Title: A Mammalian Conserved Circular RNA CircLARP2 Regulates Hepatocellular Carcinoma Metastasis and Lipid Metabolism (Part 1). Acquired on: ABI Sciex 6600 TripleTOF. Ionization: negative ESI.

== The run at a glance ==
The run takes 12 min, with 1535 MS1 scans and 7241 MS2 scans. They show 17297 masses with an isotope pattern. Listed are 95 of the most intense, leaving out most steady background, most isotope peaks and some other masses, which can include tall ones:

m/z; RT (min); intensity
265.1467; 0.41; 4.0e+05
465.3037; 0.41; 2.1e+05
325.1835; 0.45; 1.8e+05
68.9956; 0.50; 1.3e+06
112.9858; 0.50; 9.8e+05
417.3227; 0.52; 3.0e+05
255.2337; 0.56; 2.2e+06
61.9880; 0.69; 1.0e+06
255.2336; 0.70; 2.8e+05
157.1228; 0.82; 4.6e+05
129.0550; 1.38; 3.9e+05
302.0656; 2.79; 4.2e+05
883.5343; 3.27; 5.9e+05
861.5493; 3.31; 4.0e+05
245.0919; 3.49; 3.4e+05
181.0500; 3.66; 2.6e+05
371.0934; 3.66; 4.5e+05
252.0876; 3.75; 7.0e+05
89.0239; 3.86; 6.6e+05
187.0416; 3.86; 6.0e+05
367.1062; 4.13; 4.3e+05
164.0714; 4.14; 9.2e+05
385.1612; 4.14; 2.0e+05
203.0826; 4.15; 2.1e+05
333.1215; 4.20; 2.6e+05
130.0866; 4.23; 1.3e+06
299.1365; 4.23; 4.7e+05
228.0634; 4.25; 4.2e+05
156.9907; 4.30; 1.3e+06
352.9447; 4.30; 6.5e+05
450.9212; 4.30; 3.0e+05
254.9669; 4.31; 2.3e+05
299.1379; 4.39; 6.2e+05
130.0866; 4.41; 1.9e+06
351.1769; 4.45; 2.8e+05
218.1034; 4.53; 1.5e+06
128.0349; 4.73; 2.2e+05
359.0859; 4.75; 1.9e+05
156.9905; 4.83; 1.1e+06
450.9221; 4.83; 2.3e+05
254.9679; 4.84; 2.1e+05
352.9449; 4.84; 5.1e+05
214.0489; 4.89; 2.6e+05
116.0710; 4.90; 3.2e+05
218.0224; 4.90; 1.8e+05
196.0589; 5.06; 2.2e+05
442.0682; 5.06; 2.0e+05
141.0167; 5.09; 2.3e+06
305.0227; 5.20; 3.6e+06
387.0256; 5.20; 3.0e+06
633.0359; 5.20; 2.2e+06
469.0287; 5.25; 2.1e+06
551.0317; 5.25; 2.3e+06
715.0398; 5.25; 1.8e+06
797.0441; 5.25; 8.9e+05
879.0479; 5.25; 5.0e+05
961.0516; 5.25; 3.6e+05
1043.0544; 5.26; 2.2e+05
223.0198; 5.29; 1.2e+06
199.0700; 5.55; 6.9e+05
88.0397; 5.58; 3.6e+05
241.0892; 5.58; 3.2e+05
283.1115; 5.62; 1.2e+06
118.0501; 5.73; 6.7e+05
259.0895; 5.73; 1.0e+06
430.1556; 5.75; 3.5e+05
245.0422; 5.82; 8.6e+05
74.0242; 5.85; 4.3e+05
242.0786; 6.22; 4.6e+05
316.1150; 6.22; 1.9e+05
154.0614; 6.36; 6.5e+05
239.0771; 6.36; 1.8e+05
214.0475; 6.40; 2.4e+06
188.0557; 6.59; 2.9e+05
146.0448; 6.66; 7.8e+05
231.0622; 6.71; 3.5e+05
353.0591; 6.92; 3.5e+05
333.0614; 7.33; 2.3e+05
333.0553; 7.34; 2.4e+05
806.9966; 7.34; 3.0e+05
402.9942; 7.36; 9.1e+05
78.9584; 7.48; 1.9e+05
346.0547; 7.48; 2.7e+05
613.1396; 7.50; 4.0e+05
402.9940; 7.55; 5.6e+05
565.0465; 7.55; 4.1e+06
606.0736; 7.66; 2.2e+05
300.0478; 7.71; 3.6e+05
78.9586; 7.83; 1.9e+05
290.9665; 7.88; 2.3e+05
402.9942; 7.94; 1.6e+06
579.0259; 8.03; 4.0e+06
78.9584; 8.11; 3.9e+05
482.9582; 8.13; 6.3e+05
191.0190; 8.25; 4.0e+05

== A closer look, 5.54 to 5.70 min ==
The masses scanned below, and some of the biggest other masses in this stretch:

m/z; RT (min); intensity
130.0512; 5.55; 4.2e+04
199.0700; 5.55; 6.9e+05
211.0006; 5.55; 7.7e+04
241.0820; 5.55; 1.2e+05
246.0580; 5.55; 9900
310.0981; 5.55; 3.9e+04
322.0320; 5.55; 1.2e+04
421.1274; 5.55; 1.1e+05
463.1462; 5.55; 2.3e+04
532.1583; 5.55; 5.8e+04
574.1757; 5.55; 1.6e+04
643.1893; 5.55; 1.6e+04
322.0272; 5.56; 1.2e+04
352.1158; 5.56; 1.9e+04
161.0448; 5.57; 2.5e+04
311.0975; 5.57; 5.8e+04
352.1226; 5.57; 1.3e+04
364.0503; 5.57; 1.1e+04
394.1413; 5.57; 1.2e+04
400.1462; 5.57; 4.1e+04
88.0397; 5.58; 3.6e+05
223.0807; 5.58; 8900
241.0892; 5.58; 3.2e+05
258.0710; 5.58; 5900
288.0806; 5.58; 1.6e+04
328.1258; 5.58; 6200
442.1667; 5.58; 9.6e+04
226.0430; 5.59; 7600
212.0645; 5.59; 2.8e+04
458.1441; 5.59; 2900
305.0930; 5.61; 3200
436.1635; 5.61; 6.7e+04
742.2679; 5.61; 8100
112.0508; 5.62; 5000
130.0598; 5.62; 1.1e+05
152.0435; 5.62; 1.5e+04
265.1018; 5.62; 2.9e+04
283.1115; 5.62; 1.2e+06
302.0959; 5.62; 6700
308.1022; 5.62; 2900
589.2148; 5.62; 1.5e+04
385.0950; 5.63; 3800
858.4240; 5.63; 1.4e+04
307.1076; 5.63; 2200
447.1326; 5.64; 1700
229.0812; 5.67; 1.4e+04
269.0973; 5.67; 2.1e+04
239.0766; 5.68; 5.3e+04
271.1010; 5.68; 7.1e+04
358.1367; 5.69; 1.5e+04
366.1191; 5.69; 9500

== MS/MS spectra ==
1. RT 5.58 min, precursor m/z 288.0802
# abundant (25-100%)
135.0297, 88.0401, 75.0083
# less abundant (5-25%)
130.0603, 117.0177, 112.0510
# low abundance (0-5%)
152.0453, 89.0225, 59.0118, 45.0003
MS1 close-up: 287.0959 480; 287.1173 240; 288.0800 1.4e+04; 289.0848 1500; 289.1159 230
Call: Small ions: 88.0401 C3H6NO2-, 75.0083 C2H3O3-. No formula scored well. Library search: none.

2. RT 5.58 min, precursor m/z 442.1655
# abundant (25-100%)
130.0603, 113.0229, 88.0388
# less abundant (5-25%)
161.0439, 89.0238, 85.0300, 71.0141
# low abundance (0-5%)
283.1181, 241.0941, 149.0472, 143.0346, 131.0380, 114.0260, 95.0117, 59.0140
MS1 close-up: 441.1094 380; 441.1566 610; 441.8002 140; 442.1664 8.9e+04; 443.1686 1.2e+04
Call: Small ions: 89.0238 C3H5O3-, 85.0300 C4H5O2-, 71.0141 C3H3O2-. No formula scored well. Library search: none.

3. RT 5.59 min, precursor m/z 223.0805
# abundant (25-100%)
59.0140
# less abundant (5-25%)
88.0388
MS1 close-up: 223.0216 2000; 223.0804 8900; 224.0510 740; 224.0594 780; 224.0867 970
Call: Composition C8H15O7-; not identified further. This scan alone may not settle the call. Confidence 0.96.
Candidates, with the chance of each: Rhamnose, CC1OC(O)C(O)C(O)C1O as [M+CH3COO]-, p=0.17; Mannitol 1-acetate, CC(=O)OCC(O)C(O)C(O)C(O)CO as [M-H]-, p=0.04; something else, p=0.79
Peak formulas, by exact mass: 59.0140 C2H3O2- loss of C6H12O5

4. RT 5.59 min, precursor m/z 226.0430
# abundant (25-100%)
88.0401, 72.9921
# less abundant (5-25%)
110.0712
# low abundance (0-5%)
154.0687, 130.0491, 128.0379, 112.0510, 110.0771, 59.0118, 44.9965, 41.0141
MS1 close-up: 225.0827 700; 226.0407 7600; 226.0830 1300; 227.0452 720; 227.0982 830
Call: Ion formula probably C6H7F3N3O3-. Another ion of the same compound would help confirm this. Confidence 0.55.
Peak formulas, by exact mass: 72.9921 C2HO3- loss of C4H6F3N3; 88.0401 C3H6NO2- loss of C3HF3N2O; 130.0491 C3H7F3NO- loss of C3N2O2

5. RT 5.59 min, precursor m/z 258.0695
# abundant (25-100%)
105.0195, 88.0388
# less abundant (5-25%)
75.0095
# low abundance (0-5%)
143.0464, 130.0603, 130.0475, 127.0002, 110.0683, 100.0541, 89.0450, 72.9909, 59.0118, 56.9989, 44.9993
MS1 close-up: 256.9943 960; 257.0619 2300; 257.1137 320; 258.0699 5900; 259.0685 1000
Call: Small ions: 105.0195 C3H5O4-, 75.0095 C2H3O3-. No formula scored well. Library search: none.

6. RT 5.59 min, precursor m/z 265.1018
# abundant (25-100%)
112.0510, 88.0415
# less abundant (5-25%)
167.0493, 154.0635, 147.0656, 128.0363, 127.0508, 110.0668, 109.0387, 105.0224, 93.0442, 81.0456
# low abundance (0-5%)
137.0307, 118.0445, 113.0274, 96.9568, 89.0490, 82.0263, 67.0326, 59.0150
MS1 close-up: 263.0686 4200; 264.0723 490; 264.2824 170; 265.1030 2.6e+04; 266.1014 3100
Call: Small ions: 88.0415 C3H6NO2-, 81.0456 C4H5N2-. No formula scored well. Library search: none.

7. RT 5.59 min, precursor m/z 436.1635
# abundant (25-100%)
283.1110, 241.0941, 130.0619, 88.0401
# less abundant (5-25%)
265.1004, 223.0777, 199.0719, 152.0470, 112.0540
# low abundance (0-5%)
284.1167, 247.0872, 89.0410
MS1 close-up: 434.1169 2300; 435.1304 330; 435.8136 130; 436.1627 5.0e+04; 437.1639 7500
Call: Small ions: 88.0401 C3H6NO2-. No formula scored well. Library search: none.

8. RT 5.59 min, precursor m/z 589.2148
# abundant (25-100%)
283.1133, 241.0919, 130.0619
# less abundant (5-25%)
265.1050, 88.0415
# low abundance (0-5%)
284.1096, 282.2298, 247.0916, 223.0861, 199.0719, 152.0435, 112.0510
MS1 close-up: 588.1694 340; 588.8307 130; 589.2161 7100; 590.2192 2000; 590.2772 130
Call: Small ions: 88.0415 C3H6NO2-. Candidate ion formulas, none certain: C27H33N4O11- 0.10. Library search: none.

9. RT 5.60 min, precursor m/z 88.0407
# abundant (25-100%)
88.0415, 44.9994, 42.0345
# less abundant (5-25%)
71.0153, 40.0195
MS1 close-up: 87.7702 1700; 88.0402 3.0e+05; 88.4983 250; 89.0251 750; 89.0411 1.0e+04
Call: Composition C3H6NO2-; not identified further. This scan alone may not settle the call. Confidence 0.97.
Peak formulas, by exact mass: 40.0195 C2H2N- loss of CH4O2; 42.0345 C2H4N- loss of CH2O2; 44.9994 CHO2- loss of C2H5N; 88.0415 precursor

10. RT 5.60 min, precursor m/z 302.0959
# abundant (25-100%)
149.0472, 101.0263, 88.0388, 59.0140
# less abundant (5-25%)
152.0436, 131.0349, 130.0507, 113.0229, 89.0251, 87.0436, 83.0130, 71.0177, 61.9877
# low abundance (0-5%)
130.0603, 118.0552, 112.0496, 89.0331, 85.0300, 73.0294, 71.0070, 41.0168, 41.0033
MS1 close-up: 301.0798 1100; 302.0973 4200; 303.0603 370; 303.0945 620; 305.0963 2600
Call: Small ions: 130.0507 C5H8NO3-, 59.0140 C2H3O2-. No formula scored well. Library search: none.

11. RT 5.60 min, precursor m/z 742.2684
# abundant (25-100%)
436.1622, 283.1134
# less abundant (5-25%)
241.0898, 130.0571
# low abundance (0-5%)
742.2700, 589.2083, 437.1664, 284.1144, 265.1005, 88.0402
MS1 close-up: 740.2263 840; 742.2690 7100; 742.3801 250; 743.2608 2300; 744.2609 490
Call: No formula scored well. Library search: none.

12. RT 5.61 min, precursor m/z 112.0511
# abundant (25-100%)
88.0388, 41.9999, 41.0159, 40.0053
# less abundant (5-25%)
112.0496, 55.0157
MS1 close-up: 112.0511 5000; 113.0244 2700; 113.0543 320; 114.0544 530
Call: Tentatively Creatinine, CN1CC(=O)NC1=N (C4H7N3O, [M-H]-).

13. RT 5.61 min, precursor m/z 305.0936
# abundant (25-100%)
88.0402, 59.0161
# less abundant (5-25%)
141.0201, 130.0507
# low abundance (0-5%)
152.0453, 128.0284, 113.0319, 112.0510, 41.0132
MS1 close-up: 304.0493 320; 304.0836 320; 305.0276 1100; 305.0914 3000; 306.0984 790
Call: Small ions: 141.0201 C6H5O4-, 130.0507 C5H8NO3-, 88.0402 C3H6NO2-. No formula scored well. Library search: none.

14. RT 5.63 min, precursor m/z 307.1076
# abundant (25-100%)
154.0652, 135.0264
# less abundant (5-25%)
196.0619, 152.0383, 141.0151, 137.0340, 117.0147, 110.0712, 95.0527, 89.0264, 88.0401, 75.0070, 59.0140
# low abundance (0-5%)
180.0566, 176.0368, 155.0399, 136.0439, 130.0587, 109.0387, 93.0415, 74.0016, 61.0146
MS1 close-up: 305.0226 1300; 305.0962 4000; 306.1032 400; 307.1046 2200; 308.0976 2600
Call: Small ions: 88.0401 C3H6NO2-, 59.0140 C2H3O2-. No formula scored well. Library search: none.

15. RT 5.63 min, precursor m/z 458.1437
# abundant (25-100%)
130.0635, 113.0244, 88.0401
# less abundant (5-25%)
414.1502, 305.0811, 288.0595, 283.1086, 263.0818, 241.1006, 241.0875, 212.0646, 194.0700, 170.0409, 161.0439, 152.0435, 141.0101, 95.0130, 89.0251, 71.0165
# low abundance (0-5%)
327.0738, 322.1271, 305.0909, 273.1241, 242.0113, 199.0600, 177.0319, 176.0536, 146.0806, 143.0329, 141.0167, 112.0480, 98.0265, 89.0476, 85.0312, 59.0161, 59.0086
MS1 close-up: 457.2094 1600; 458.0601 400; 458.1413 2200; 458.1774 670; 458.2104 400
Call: Small ions: 113.0244 C5H5O3-, 88.0401 C3H6NO2-. Often a marker: 113.0244 (hexuronic acid or hexose fragment); isomers are possible. No formula scored well. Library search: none.

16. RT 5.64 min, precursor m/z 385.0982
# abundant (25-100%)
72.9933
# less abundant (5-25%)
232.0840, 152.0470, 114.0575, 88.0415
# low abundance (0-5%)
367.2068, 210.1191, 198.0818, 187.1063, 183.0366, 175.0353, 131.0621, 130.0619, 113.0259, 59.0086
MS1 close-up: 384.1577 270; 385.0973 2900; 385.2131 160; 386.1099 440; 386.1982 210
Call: Small ions: 88.0415 C3H6NO2-, 72.9933 C2HO3-. No formula scored well. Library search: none.

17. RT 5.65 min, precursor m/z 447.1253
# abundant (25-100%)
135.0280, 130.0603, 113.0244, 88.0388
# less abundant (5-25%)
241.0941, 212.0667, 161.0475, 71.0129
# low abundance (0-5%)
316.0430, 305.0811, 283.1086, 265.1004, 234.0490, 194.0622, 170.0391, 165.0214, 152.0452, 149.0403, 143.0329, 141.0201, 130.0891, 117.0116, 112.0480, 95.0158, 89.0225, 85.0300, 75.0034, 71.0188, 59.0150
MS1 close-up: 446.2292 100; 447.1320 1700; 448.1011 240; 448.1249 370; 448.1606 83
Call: Small ions: 113.0244 C5H5O3-, 71.0129 C3H3O2-. Often a marker: 113.0244 (hexuronic acid or hexose fragment); isomers are possible. No formula scored well. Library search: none.

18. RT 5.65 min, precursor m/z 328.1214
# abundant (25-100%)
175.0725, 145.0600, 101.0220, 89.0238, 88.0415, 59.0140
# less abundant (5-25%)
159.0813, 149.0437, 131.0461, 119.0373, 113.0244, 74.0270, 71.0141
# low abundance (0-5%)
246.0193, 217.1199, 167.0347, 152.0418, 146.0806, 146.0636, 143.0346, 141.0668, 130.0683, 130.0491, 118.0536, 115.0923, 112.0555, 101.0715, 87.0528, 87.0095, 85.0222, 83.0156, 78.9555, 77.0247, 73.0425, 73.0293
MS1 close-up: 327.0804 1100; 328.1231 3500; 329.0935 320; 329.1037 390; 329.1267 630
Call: Small ions: 113.0244 C5H5O3-, 89.0238 C3H5O3-, 88.0415 C3H6NO2-, 71.0141 C3H3O2-, 59.0140 C2H3O2-. Often a marker: 89.0238 (lactate); isomers are possible. No formula scored well. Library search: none.

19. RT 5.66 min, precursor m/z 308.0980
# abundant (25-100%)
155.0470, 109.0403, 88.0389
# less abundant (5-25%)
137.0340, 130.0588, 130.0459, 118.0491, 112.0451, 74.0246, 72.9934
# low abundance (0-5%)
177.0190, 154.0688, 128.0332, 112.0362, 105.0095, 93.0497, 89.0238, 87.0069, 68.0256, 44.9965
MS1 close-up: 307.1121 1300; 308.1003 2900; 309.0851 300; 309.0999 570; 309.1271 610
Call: Ion formula probably C11H18NO9-. Another ion of the same compound would help confirm this. Much of the strong signal is not assigned to this ion.

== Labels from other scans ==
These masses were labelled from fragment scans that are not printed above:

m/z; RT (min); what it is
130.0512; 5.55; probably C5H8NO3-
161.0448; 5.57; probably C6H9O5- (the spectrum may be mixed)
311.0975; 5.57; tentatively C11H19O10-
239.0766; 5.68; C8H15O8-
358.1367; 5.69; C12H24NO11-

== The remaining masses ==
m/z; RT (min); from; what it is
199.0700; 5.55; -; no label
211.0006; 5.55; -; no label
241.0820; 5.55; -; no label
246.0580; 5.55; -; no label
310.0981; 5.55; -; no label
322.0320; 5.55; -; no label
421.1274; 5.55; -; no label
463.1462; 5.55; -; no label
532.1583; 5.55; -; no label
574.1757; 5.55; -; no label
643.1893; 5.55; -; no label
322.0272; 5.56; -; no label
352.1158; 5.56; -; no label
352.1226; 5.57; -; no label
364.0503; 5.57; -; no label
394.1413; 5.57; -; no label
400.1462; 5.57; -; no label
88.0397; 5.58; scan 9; probably C3H6NO2-
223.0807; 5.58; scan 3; probably C8H15O7-
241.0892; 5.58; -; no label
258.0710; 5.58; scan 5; no label
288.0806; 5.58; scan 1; no label
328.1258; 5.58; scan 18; no label
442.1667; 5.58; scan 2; no label
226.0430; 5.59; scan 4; tentatively C6H7F3N3O3-
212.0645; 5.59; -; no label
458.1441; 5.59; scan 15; no label
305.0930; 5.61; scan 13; no label
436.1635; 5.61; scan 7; no label
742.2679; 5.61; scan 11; no label
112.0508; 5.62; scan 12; tentatively Creatinine, C4H7N3O [M-H]-
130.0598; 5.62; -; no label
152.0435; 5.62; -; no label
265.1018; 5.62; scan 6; no label
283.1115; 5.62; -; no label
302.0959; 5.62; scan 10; no label
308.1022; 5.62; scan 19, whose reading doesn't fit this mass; no label
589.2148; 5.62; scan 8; no label
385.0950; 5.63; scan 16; no label
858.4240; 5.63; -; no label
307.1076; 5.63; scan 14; no label
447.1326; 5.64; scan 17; no label
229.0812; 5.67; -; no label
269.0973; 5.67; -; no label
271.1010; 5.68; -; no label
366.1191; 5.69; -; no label